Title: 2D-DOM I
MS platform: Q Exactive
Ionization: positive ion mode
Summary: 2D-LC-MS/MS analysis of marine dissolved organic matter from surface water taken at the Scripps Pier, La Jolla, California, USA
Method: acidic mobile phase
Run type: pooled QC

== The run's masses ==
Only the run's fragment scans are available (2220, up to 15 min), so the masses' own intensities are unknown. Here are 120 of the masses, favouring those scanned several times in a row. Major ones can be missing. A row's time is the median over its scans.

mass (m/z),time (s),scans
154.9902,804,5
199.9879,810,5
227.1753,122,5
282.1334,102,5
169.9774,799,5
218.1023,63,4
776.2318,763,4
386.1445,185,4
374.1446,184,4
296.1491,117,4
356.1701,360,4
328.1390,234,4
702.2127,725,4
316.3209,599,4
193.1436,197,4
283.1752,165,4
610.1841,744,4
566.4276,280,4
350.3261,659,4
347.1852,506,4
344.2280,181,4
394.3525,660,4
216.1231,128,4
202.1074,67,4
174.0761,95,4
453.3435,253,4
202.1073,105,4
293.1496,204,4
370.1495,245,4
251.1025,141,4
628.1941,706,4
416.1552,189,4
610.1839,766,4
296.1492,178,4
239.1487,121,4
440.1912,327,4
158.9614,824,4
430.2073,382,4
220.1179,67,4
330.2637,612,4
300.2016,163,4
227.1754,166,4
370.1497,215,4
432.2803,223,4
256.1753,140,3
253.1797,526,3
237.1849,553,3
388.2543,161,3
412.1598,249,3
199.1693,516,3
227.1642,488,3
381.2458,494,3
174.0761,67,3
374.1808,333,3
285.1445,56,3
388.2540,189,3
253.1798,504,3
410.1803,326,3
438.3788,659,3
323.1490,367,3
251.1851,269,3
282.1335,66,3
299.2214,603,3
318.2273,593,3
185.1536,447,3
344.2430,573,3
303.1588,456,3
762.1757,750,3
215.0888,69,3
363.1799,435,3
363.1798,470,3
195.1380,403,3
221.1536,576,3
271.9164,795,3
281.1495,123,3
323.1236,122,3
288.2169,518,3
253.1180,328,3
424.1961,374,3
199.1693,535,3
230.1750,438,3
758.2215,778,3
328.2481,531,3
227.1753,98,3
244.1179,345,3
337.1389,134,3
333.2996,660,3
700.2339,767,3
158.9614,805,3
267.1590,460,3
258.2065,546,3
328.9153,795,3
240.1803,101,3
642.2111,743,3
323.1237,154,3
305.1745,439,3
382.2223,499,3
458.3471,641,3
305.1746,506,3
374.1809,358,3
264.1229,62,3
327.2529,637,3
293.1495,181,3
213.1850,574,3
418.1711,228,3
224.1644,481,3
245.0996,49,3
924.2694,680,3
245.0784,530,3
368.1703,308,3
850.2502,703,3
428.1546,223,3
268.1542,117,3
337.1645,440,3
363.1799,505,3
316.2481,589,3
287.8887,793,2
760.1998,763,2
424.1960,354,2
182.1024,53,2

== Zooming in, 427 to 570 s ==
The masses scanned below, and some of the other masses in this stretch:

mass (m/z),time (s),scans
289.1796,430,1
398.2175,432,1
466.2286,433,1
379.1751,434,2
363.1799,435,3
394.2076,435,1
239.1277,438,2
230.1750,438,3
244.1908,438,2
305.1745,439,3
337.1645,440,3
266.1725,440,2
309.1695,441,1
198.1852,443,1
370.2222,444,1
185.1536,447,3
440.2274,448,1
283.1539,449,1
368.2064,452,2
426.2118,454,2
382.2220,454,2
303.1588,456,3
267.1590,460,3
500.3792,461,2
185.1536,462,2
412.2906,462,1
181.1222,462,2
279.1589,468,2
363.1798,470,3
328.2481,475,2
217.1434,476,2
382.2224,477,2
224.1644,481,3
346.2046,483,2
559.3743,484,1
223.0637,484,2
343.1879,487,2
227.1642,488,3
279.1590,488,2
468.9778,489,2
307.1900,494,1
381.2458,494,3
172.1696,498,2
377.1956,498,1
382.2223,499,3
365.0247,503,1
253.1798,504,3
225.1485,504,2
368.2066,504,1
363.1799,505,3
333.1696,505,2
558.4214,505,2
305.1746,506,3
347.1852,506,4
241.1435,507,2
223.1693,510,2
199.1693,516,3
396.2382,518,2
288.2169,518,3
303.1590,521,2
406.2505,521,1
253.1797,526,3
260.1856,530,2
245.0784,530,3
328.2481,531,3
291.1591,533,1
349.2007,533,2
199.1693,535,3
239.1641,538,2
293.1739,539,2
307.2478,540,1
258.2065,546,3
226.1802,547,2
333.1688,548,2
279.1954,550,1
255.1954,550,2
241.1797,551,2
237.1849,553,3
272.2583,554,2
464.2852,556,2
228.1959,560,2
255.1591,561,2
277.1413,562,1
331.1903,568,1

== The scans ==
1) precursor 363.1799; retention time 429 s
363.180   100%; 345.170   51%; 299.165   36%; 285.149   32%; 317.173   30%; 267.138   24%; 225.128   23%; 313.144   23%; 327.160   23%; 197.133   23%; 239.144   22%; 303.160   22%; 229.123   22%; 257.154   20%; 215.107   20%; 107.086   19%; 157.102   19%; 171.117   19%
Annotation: Ion formula C20H27O6+; adduct and structure open.
Annotated peaks: 363.180 = C20H27O6+ (precursor); 345.170 = C20H25O5+ (H2O lost); 327.160 = C20H23O4+ (2 H2O lost); 313.144 = C19H21O4+; 303.160 = C18H23O4+ (C2H4O2 lost); 299.165 = C19H23O3+ (CH2O2 + H2O lost); 285.149 = C18H21O3+ (C2H6O3 lost); 267.138 = C18H19O2+; 257.154 = C17H21O2+; 239.144 = C17H19O+; 229.123 = C15H17O2+; 225.128 = C16H17O+; 215.107 = C14H15O2+; 197.133 = C15H17+; 171.117 = C13H15+; 157.102 = C12H13+; 107.086 = C8H11+

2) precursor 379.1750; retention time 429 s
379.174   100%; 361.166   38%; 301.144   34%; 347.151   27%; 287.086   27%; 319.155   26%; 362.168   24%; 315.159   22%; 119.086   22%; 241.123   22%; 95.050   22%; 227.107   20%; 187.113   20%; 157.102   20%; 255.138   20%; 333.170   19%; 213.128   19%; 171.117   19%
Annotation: Ion formula C20H27O7+; adduct and structure open.
Annotated peaks: 379.174 = C20H27O7+ (precursor); 361.166 = C20H25O6+ (H2O lost); 347.151 = C19H23O6+ (CH4O lost); 333.170 = C19H25O5+ (CH2O2 lost); 319.155 = C18H23O5+ (C2H4O2 lost); 315.159 = C19H23O4+ (CH2O2 + H2O lost); 301.144 = C18H21O4+ (C2H6O3 lost); 255.138 = C17H19O2+; 241.123 = C16H17O2+; 227.107 = C15H15O2+; 213.128 = C15H17O+; 187.113 = C13H15O+; 171.117 = C13H15+; 157.102 = C12H13+; 119.086 = C9H11+; 95.050 = C6H7O+

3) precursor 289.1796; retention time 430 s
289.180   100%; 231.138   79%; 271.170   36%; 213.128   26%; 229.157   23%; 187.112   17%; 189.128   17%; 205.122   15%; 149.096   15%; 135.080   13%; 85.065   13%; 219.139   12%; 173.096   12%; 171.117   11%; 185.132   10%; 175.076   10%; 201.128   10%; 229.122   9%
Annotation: Ion formula C18H25O3+; adduct and structure open.
Annotated peaks: 289.180 = C18H25O3+ (precursor); 271.170 = C18H23O2+ (H2O lost); 231.138 = C15H19O2+ (C3H6O lost); 229.122 = C15H17O2+ (C3H8O lost); 219.139 = C14H19O2+ (C4H6O lost); 213.128 = C15H17O+ (C3H8O2 lost); 205.122 = C13H17O2+ (C5H8O lost); 201.128 = C14H17O+ (C4H8O2 lost); 189.128 = C13H17O+; 187.112 = C13H15O+; 185.132 = C14H17+; 175.076 = C11H11O2+; 173.096 = C12H13O+; 171.117 = C13H15+; 149.096 = C10H13O+; 135.080 = C9H11O+; 85.065 = C5H9O+

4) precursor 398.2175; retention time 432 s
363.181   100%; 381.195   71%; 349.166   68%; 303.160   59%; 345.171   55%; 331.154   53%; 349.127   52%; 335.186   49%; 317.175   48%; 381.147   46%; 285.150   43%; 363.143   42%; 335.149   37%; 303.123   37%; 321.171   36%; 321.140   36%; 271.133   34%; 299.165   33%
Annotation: Ion C20H32NO7+, likely [M+NH4]+ of C20H28O7; structure open.
Annotated peaks: 363.181 = C20H27O6+ (H2O + NH3 lost); 349.166 = C19H25O6+; 345.171 = C20H25O5+ (2 H2O + NH3 lost); 335.186 = C19H27O5+ (CH5NO2 lost); 335.149 = C18H23O6+; 331.154 = C19H23O5+; 321.171 = C18H25O5+ (C2H7NO2 lost); 317.175 = C19H25O4+; 303.160 = C18H23O4+; 303.123 = C17H19O5+; 299.165 = C19H23O3+; 285.150 = C18H21O3+; 271.133 = C17H19O3+

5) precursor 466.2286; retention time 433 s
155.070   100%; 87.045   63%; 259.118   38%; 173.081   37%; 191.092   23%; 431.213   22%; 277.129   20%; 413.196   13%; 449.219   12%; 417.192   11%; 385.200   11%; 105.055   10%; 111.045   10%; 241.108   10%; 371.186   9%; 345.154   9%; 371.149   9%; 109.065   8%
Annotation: Ion C20H36NO11+, likely [M+NH4]+ of C20H32O11; structure open.
Possible structures for C20H32O11 [M+NH4]+ (probability): CC(O)CC(=O)OC(C)CC(=O)OC(C)CC(=O)OC(C)CC(=O)OC(C)CC(=O)O 29%; something else 71%
Annotated peaks: 277.129 = C12H21O7+; 259.118 = C12H19O6+; 241.108 = C12H17O5+; 191.092 = C8H15O5+; 173.081 = C8H13O4+; 155.070 = C8H11O3+; 111.045 = C6H7O2+; 109.065 = C7H9O+; 105.055 = C4H9O3+; 87.045 = C4H7O2+

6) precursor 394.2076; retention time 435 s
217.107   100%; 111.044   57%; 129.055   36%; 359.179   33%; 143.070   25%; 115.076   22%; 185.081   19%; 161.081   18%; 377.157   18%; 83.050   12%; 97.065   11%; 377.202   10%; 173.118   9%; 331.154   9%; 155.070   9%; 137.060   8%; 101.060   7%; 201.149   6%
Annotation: Ion C17H32NO9+, likely [M+NH4]+ of C17H28O9; structure open.
Annotated peaks: 217.107 = C10H17O5+; 201.149 = C11H21O3+; 185.081 = C9H13O4+; 173.118 = C9H17O3+; 161.081 = C7H13O4+; 155.070 = C8H11O3+; 143.070 = C7H11O3+; 137.060 = C8H9O2+; 129.055 = C6H9O3+; 115.076 = C6H11O2+; 111.044 = C6H7O2+; 101.060 = C5H9O2+; 97.065 = C6H9O+; 83.050 = C5H7O+

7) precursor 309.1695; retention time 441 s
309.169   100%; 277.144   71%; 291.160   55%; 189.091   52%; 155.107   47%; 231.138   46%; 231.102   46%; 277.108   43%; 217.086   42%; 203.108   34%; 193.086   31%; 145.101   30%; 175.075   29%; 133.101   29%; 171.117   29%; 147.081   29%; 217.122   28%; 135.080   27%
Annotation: Ion formula C17H25O5+; adduct and structure open.
Annotated peaks: 309.169 = C17H25O5+ (precursor); 291.160 = C17H23O4+ (H2O lost); 277.144 = C16H21O4+ (CH4O lost); 231.138 = C15H19O2+ (C2H6O3 lost); 231.102 = C14H15O3+; 217.122 = C14H17O2+ (C3H8O3 lost); 203.108 = C13H15O2+; 193.086 = C11H13O3+; 189.091 = C12H13O2+; 175.075 = C11H11O2+; 171.117 = C13H15+; 155.107 = C9H15O2+; 147.081 = C10H11O+; 145.101 = C11H13+; 133.101 = C10H13+

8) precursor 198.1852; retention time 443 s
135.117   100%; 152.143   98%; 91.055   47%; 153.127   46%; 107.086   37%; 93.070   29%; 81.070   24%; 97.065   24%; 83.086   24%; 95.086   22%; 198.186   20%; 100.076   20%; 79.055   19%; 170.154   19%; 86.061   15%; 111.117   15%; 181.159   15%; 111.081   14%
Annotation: Ion C12H24NO+, likely [M+H]+ of C12H23NO; structure open.
Annotated peaks: 198.186 = C12H24NO+ (precursor); 181.159 = C12H21O+ (NH3 lost); 170.154 = C10H20NO+ (C2H4 lost); 153.127 = C10H17O+ (C2H7N lost); 152.143 = C10H18N+ (C2H6O lost); 135.117 = C10H15+; 111.117 = C8H15+ (C4H9NO lost); 111.081 = C7H11O+ (C5H13N lost); 107.086 = C8H11+; 100.076 = C5H10NO+ (C7H14 lost); 97.065 = C6H9O+; 95.086 = C7H11+; 93.070 = C7H9+; 91.055 = C7H7+; 86.061 = C4H8NO+; 83.086 = C6H11+; 81.070 = C6H9+; 79.055 = C6H7+

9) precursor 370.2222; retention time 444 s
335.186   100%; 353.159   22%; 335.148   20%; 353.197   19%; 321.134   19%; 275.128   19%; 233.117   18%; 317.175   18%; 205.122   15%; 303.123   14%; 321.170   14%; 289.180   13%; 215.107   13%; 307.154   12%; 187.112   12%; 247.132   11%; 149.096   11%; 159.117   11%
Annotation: Ion C19H32NO6+, likely [M+NH4]+ of C19H28O6; structure open.
Annotated peaks: 353.197 = C19H29O6+ (NH3 lost); 335.186 = C19H27O5+ (H2O + NH3 lost); 321.170 = C18H25O5+; 317.175 = C19H25O4+ (2 H2O + NH3 lost); 307.154 = C17H23O5+; 289.180 = C18H25O3+; 275.128 = C16H19O4+; 205.122 = C13H17O2+; 187.112 = C13H15O+; 159.117 = C12H15+; 149.096 = C10H13O+

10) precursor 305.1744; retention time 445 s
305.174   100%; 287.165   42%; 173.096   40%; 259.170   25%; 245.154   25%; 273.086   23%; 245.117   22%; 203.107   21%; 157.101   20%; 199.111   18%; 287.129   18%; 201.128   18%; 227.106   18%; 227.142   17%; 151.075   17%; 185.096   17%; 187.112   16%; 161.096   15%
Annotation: Ion formula C18H25O4+; adduct and structure open.
Annotated peaks: 305.174 = C18H25O4+ (precursor); 287.165 = C18H23O3+ (H2O lost); 259.170 = C17H23O2+ (CH2O2 lost); 245.154 = C16H21O2+ (C2H4O2 lost); 203.107 = C13H15O2+; 201.128 = C14H17O+; 199.111 = C14H15O+; 187.112 = C13H15O+; 185.096 = C13H13O+; 173.096 = C12H13O+; 161.096 = C11H13O+; 157.101 = C12H13+; 151.075 = C9H11O2+

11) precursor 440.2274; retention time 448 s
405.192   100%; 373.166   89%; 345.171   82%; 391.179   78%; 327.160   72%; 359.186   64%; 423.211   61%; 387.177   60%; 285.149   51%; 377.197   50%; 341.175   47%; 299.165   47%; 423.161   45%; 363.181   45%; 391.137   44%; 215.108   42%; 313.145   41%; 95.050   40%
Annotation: Ion C22H34NO8+, likely [M+NH4]+ of C22H30O8; structure open.
Annotated peaks: 405.192 = C22H29O7+ (H2O + NH3 lost); 377.197 = C21H29O6+ (CH5NO2 lost); 373.166 = C21H25O6+; 363.181 = C20H27O6+ (C2H7NO2 lost); 359.186 = C21H27O5+; 345.171 = C20H25O5+; 341.175 = C21H25O4+; 327.160 = C20H23O4+; 313.145 = C19H21O4+; 299.165 = C19H23O3+; 215.108 = C14H15O2+; 95.050 = C6H7O+

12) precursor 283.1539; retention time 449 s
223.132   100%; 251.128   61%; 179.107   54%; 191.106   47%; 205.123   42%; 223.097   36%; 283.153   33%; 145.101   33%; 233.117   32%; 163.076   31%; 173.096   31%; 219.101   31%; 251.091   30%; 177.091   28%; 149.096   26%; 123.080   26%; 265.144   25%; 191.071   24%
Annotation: Ion C15H23O5+, likely [M+H]+ of C15H22O5; structure open.
Annotated peaks: 283.153 = C15H23O5+ (precursor); 265.144 = C15H21O4+ (H2O lost); 251.128 = C14H19O4+ (CH4O lost); 233.117 = C14H17O3+; 223.132 = C13H19O3+ (C2H4O2 lost); 223.097 = C12H15O4+ (C3H8O lost); 205.123 = C13H17O2+ (C2H6O3 lost); 191.106 = C12H15O2+ (C3H8O3 lost); 179.107 = C11H15O2+; 177.091 = C11H13O2+; 173.096 = C12H13O+; 163.076 = C10H11O2+; 149.096 = C10H13O+; 145.101 = C11H13+; 123.080 = C8H11O+

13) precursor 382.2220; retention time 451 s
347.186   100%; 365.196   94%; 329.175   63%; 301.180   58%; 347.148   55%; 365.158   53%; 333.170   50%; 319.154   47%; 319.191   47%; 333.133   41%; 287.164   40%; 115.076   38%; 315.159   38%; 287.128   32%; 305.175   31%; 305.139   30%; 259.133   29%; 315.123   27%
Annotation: Ion C20H32NO6+, likely [M+NH4]+ of C20H28O6; structure open.
Annotated peaks: 365.196 = C20H29O6+ (NH3 lost); 347.186 = C20H27O5+ (H2O + NH3 lost); 333.170 = C19H25O5+; 329.175 = C20H25O4+ (2 H2O + NH3 lost); 319.191 = C19H27O4+ (CH5NO2 lost); 319.154 = C18H23O5+; 315.159 = C19H23O4+; 305.175 = C18H25O4+ (C2H7NO2 lost); 305.139 = C17H21O5+; 301.180 = C19H25O3+; 287.164 = C18H23O3+; 287.128 = C17H19O4+; 115.076 = C6H11O2+

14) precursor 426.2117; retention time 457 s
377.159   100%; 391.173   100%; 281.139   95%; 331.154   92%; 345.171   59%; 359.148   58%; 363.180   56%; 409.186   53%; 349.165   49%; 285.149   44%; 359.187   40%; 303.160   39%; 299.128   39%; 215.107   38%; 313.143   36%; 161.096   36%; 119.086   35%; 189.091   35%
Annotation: Ion C21H32NO8+, likely [M+NH4]+ of C21H28O8; structure open.
Annotated peaks: 409.186 = C21H29O8+ (NH3 lost); 349.165 = C19H25O6+ (C2H7NO2 lost); 345.171 = C20H25O5+; 303.160 = C18H23O4+; 299.128 = C18H19O4+; 285.149 = C18H21O3+; 281.139 = C15H21O5+; 215.107 = C14H15O2+; 189.091 = C12H13O2+; 161.096 = C11H13O+; 119.086 = C9H11+

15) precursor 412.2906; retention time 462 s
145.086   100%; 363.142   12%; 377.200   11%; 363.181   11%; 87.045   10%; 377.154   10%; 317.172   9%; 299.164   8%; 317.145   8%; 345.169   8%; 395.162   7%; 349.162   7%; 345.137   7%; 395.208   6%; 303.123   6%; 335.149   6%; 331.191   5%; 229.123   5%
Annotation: Tentative composition C19H42NO8+. The call may need more than this one scan.
Possible structures for C19H38O8 [M+NH4]+ (probability): CCCCOCCOCCOCCOCCOCCOCCC(=O)OCC 25%; something else 75%
Annotated peaks: 145.086 = C7H13O3+; 87.045 = C4H7O2+

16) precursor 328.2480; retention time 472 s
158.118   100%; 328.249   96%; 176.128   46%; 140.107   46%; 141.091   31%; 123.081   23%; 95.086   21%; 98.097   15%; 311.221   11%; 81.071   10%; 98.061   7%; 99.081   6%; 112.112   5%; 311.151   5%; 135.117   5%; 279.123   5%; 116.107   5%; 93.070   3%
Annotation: Tentatively CC(C)CC1NC(=O)CCCCCCCC(C)OC(=O)CC1O or a related isomer (C18H33NO4, [M+H]+).
Annotated peaks: 328.249 = C18H34NO4+ (precursor); 176.128 = C8H18NO3+; 158.118 = C8H16NO2+; 141.091 = C8H13O2+; 140.107 = C8H14NO+; 135.117 = C10H15+; 123.081 = C8H11O+; 116.107 = C6H14NO+; 112.112 = C7H14N+; 99.081 = C6H11O+; 98.097 = C6H12N+; 98.061 = C5H8NO+; 95.086 = C7H11+; 81.071 = C6H9+

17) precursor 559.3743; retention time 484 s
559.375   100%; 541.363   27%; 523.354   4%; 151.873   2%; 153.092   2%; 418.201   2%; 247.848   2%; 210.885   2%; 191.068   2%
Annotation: Tentative composition C32H51N2O6+.

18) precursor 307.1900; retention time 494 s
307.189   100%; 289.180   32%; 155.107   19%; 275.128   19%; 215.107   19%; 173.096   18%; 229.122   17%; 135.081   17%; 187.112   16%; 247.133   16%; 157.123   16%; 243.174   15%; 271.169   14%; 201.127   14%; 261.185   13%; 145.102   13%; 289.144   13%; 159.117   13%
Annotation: Neutral losses: H2O to 289.180, 2 H2O to 271.169, CH2O2 to 261.185, CH2O2 + H2O to 243.174. Small ions: 173.096 C12H13O+, 157.123 C9H17O2+, 155.107 C9H15O2+, 145.102 C11H13+, 135.081 C9H11O+. No formula scored well. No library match.

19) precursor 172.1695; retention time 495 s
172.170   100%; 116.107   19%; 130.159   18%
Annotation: Ion C10H22NO+, likely [M+H]+ of C10H21NO; structure open. Likely class: Carboxylic acids and derivatives.
Possible structures for C10H21NO [M+H]+ (probability): N,N-Dibutylacetamide, CCCCN(CCCC)C(C)=O 39%; something else 61%
Annotated peaks: 172.170 = C10H22NO+ (precursor); 130.159 = C8H20N+ (C2H2O lost); 116.107 = C6H14NO+ (C4H8 lost)

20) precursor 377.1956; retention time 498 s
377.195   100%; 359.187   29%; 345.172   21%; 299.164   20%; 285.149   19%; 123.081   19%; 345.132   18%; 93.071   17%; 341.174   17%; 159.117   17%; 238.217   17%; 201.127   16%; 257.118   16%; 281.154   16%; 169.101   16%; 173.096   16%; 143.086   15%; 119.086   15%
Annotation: Ion C21H29O6+, likely [M+H]+ of C21H28O6; structure open.
Possible structures for C21H28O6 [M+H]+ (probability): COC1C(O)(C(C)C)CC2OC23C2(C)CCC4=C(COC4=O)C2CC2OC213 8%; COC1C2(C(C)C)OC2C2OC23C2(C)CCC4=C(COC4=O)C2CCC13O 7%; picrasin B, COC1=C(C)C2CC(=O)OC3CC4C(C)CC(O)C(=O)C4(C)C(C1=O)C32C 7%; COC1CC2(C)C(CC3OC34C(O)C(C(C)C)CC3OC324)C2=C1C(=O)OC2 6%; COC12CC3OC3(C(C)C)C(O)C13OC3CC1C3=C(CCC12C)C(=O)OC3 5%; something else 67%
Annotated peaks: 377.195 = C21H29O6+ (precursor); 359.187 = C21H27O5+ (H2O lost); 299.164 = C19H23O3+ (C2H6O3 lost); 285.149 = C18H21O3+ (C3H8O3 lost); 281.154 = C19H21O2+; 257.118 = C16H17O3+; 201.127 = C14H17O+; 173.096 = C12H13O+; 169.101 = C13H13+; 159.117 = C12H15+; 143.086 = C11H11+; 123.081 = C8H11O+; 119.086 = C9H11+; 93.071 = C7H9+

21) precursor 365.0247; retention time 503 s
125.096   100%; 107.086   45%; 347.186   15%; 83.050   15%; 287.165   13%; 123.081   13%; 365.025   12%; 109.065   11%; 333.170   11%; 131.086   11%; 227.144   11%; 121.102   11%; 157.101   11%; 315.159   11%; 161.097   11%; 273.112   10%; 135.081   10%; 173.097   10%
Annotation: Small ions: 157.101 C12H13+, 135.081 C9H11O+, 131.086 C10H11+, 125.096 C8H13O+, 123.081 C8H11O+, 121.102 C9H13+, 109.065 C7H9O+, 107.086 C8H11+. No formula scored well. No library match.

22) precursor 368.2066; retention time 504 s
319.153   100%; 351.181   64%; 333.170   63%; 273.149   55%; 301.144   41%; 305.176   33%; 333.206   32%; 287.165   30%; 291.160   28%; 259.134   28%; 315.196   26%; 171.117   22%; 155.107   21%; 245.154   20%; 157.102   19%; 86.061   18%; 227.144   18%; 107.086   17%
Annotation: Ion C19H30NO6+, likely [M+NH4]+ of C19H26O6; structure open.
Annotated peaks: 351.181 = C19H27O6+ (NH3 lost); 333.170 = C19H25O5+ (H2O + NH3 lost); 305.176 = C18H25O4+ (CH5NO2 lost); 301.144 = C18H21O4+; 291.160 = C17H23O4+ (C2H7NO2 lost); 287.165 = C18H23O3+; 273.149 = C17H21O3+; 259.134 = C16H19O3+; 245.154 = C16H21O2+; 227.144 = C16H19O+; 171.117 = C13H15+; 157.102 = C12H13+; 155.107 = C9H15O2+; 107.086 = C8H11+

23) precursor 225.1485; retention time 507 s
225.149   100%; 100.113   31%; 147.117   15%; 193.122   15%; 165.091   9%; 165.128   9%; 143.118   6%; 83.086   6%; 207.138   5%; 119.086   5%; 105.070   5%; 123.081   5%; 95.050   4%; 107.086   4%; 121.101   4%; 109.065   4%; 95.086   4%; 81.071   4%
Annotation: Ion C13H21O3+, likely [M+H]+ of C13H20O3; structure open.
Annotated peaks: 225.149 = C13H21O3+ (precursor); 207.138 = C13H19O2+ (H2O lost); 193.122 = C12H17O2+ (CH4O lost); 165.128 = C11H17O+ (C2H4O2 lost); 165.091 = C10H13O2+ (C3H8O lost); 147.117 = C11H15+ (C2H6O3 lost); 123.081 = C8H11O+; 121.101 = C9H13+; 119.086 = C9H11+; 109.065 = C7H9O+; 107.086 = C8H11+; 105.070 = C8H9+; 95.086 = C7H11+; 95.050 = C6H7O+; 83.086 = C6H11+; 81.071 = C6H9+

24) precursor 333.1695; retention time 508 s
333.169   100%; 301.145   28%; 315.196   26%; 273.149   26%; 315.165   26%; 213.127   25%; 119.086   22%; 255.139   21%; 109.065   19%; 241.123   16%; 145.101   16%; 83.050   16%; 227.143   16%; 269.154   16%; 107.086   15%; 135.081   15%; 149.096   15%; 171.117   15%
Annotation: Elutes with scan 22, and together they fit one molecule, C19H26O6, as [M+NH4]+ there and [M+H-H2O]+ here. That would make the ion C19H25O5+.
Annotated peaks: 333.169 = C19H25O5+ (precursor); 273.149 = C17H21O3+ (C2H4O2 lost); 269.154 = C18H21O2+ (CH2O2 + H2O lost); 255.139 = C17H19O2+ (C2H6O3 lost); 241.123 = C16H17O2+ (C3H8O3 lost); 227.143 = C16H19O+; 213.127 = C15H17O+; 171.117 = C13H15+; 149.096 = C10H13O+; 145.101 = C11H13+; 135.081 = C9H11O+; 119.086 = C9H11+; 109.065 = C7H9O+; 107.086 = C8H11+; 83.050 = C5H7O+

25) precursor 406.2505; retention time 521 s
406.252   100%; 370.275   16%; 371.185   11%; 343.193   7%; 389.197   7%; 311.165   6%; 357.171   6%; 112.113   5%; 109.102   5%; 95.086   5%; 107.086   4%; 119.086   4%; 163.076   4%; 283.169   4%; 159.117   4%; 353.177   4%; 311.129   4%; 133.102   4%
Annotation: Neutral losses: HCl to 370.275. Small ions: 159.117 C12H15+, 133.102 C10H13+, 119.086 C9H11+, 112.113 C7H14N+, 109.102 C8H13+, 107.086 C8H11+, 95.086 C7H11+. No formula scored well. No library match.

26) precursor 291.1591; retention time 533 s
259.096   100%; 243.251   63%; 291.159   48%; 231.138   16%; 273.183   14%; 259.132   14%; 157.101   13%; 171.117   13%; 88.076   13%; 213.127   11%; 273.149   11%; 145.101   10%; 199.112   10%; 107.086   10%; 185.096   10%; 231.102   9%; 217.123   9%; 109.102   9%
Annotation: Ion formula C17H23O4+; adduct and structure open.

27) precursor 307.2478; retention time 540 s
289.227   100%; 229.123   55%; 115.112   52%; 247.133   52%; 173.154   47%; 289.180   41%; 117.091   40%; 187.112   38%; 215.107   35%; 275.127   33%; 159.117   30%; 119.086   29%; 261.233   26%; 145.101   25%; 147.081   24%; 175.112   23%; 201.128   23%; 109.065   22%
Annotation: Ion formula C16H35O5+; adduct and structure open. A better scan would help confirm this.

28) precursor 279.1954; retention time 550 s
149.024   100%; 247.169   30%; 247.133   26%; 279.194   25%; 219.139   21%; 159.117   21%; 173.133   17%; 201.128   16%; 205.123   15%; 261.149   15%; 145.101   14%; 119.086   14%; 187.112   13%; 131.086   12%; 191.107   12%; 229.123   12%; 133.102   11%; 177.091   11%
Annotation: Ion formula C17H27O3+; adduct and structure open.
Annotated peaks: 279.194 = C17H27O3+ (precursor); 247.169 = C16H23O2+ (CH4O lost); 219.139 = C14H19O2+ (C3H8O lost); 205.123 = C13H17O2+ (C4H10O lost); 201.128 = C14H17O+; 191.107 = C12H15O2+ (C5H12O lost); 177.091 = C11H13O2+; 173.133 = C13H17+; 159.117 = C12H15+; 145.101 = C11H13+; 133.102 = C10H13+; 131.086 = C10H11+; 119.086 = C9H11+

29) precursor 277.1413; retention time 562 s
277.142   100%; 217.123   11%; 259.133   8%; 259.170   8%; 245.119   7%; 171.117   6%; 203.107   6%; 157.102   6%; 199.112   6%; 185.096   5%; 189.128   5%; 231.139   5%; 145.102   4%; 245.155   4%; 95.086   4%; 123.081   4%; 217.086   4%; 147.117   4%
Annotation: Ion C14H22NaO4+, likely [M+Na]+ of C14H22O4; structure open. Another ion of the same compound would help confirm this.
Annotated peaks: 277.142 = C14H22NaO4+ (precursor); 217.123 = C14H17O2+; 203.107 = C13H15O2+; 199.112 = C14H15O+; 189.128 = C13H17O+; 185.096 = C13H13O+; 171.117 = C13H15+; 157.102 = C12H13+; 147.117 = C11H15+; 145.102 = C11H13+; 123.081 = C8H11O+; 95.086 = C7H11+

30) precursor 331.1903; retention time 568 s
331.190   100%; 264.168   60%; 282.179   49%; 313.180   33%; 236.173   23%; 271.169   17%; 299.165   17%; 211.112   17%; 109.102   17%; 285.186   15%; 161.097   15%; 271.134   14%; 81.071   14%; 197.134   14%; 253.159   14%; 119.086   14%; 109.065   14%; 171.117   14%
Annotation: Ion formula C20H27O4+; adduct and structure open.
Annotated peaks: 331.190 = C20H27O4+ (precursor); 313.180 = C20H25O3+ (H2O lost); 299.165 = C19H23O3+ (CH4O lost); 285.186 = C19H25O2+ (CH2O2 lost); 271.134 = C17H19O3+ (C3H8O lost); 253.159 = C18H21O+ (C2H6O3 lost); 211.112 = C15H15O+; 197.134 = C15H17+; 171.117 = C13H15+; 161.097 = C11H13O+; 119.086 = C9H11+; 109.102 = C8H13+; 109.065 = C7H9O+; 81.071 = C6H9+

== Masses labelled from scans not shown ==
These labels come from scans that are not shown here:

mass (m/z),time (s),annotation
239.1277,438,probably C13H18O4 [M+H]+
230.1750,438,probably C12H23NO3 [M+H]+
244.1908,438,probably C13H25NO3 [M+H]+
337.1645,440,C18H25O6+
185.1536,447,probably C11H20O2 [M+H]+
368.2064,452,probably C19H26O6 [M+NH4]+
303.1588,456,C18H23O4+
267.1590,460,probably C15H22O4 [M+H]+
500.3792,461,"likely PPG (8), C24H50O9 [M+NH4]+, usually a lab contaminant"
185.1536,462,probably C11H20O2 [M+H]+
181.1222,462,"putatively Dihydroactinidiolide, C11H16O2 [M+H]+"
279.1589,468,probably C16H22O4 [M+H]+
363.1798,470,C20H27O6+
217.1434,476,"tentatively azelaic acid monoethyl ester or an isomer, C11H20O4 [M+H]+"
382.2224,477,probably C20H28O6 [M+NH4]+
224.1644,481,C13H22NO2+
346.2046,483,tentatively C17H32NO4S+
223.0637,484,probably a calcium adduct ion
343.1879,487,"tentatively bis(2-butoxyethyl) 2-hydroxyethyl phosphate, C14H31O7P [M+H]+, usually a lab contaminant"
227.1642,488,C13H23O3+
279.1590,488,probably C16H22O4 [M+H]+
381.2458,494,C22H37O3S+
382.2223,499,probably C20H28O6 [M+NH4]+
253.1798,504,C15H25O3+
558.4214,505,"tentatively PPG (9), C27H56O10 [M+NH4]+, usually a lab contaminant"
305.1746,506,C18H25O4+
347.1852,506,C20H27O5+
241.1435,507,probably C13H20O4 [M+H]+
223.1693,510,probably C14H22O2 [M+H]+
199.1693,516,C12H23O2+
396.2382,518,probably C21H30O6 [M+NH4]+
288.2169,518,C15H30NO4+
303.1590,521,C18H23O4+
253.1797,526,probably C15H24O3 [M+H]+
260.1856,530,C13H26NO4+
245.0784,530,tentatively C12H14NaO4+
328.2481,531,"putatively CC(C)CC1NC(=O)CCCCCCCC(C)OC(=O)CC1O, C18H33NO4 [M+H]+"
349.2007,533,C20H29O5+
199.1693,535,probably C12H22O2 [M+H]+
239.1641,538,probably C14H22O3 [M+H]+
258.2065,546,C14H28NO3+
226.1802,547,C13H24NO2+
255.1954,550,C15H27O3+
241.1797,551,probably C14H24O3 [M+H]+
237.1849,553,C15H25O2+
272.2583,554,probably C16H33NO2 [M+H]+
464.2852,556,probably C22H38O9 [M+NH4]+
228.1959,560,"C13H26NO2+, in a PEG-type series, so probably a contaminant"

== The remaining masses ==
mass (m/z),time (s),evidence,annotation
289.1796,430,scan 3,C18H25O3+
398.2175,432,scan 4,probably C20H28O7 [M+NH4]+
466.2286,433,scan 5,probably C20H32O11 [M+NH4]+
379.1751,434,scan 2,C20H27O7+
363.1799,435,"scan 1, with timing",probably [M+H-H2O]+ of the molecule that gives 398.2175 (C20H28O7)
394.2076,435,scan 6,probably C17H28O9 [M+NH4]+
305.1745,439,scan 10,C18H25O4+
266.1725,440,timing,probably [M+Na]+ of the molecule that gives 244.1908 (C13H25NO3)
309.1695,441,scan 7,C17H25O5+
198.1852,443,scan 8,probably C12H23NO [M+H]+
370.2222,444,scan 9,probably C19H28O6 [M+NH4]+
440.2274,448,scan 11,probably C22H30O8 [M+NH4]+
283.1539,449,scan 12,probably C15H22O5 [M+H]+
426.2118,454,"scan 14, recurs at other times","probably C21H28O8 [M+NH4]+ (perhaps background, or a peak's tail)"
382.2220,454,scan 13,probably C20H28O6 [M+NH4]+
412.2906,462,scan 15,tentatively C19H42NO8+
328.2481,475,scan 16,"tentatively CC(C)CC1NC(=O)CCCCCCCC(C)OC(=O)CC1O or an isomer, C18H33NO4 [M+H]+"
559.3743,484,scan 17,tentatively C32H51N2O6+
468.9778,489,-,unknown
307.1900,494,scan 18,unknown
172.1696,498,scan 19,probably C10H21NO [M+H]+
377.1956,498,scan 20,probably C21H28O6 [M+H]+
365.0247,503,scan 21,unknown
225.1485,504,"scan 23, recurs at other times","probably C13H20O3 [M+H]+ (perhaps background, or a peak's tail)"
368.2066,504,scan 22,probably C19H26O6 [M+NH4]+
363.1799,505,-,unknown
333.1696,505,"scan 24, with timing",probably [M+H-H2O]+ of the molecule that gives 368.2066 (C19H26O6)
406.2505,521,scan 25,unknown
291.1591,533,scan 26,probably C17H23O4+
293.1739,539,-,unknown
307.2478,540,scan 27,probably C16H35O5+
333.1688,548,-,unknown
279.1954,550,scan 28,C17H27O3+
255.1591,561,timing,probably [M+H]+ of the molecule that gives 277.1413 (C14H22O4)
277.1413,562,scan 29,probably C14H22O4 [M+Na]+
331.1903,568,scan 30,C20H27O4+

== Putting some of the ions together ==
- At 432 s, 2 masses probably come from one molecule, C20H28O7: 398.2175 [M+NH4]+ and 363.1799 [M+H-H2O]+.
- At 438 s, 2 masses probably come from one molecule, C13H25NO3: 244.1908 [M+H]+ and 266.1725 [M+Na]+.
- At 504 s, 2 masses probably come from one molecule, C19H26O6: 368.2066 [M+NH4]+ and 333.1696 [M+H-H2O]+.
- At 562 s, 2 masses probably come from one molecule, C14H22O4: 277.1413 [M+Na]+ and 255.1591 [M+H]+.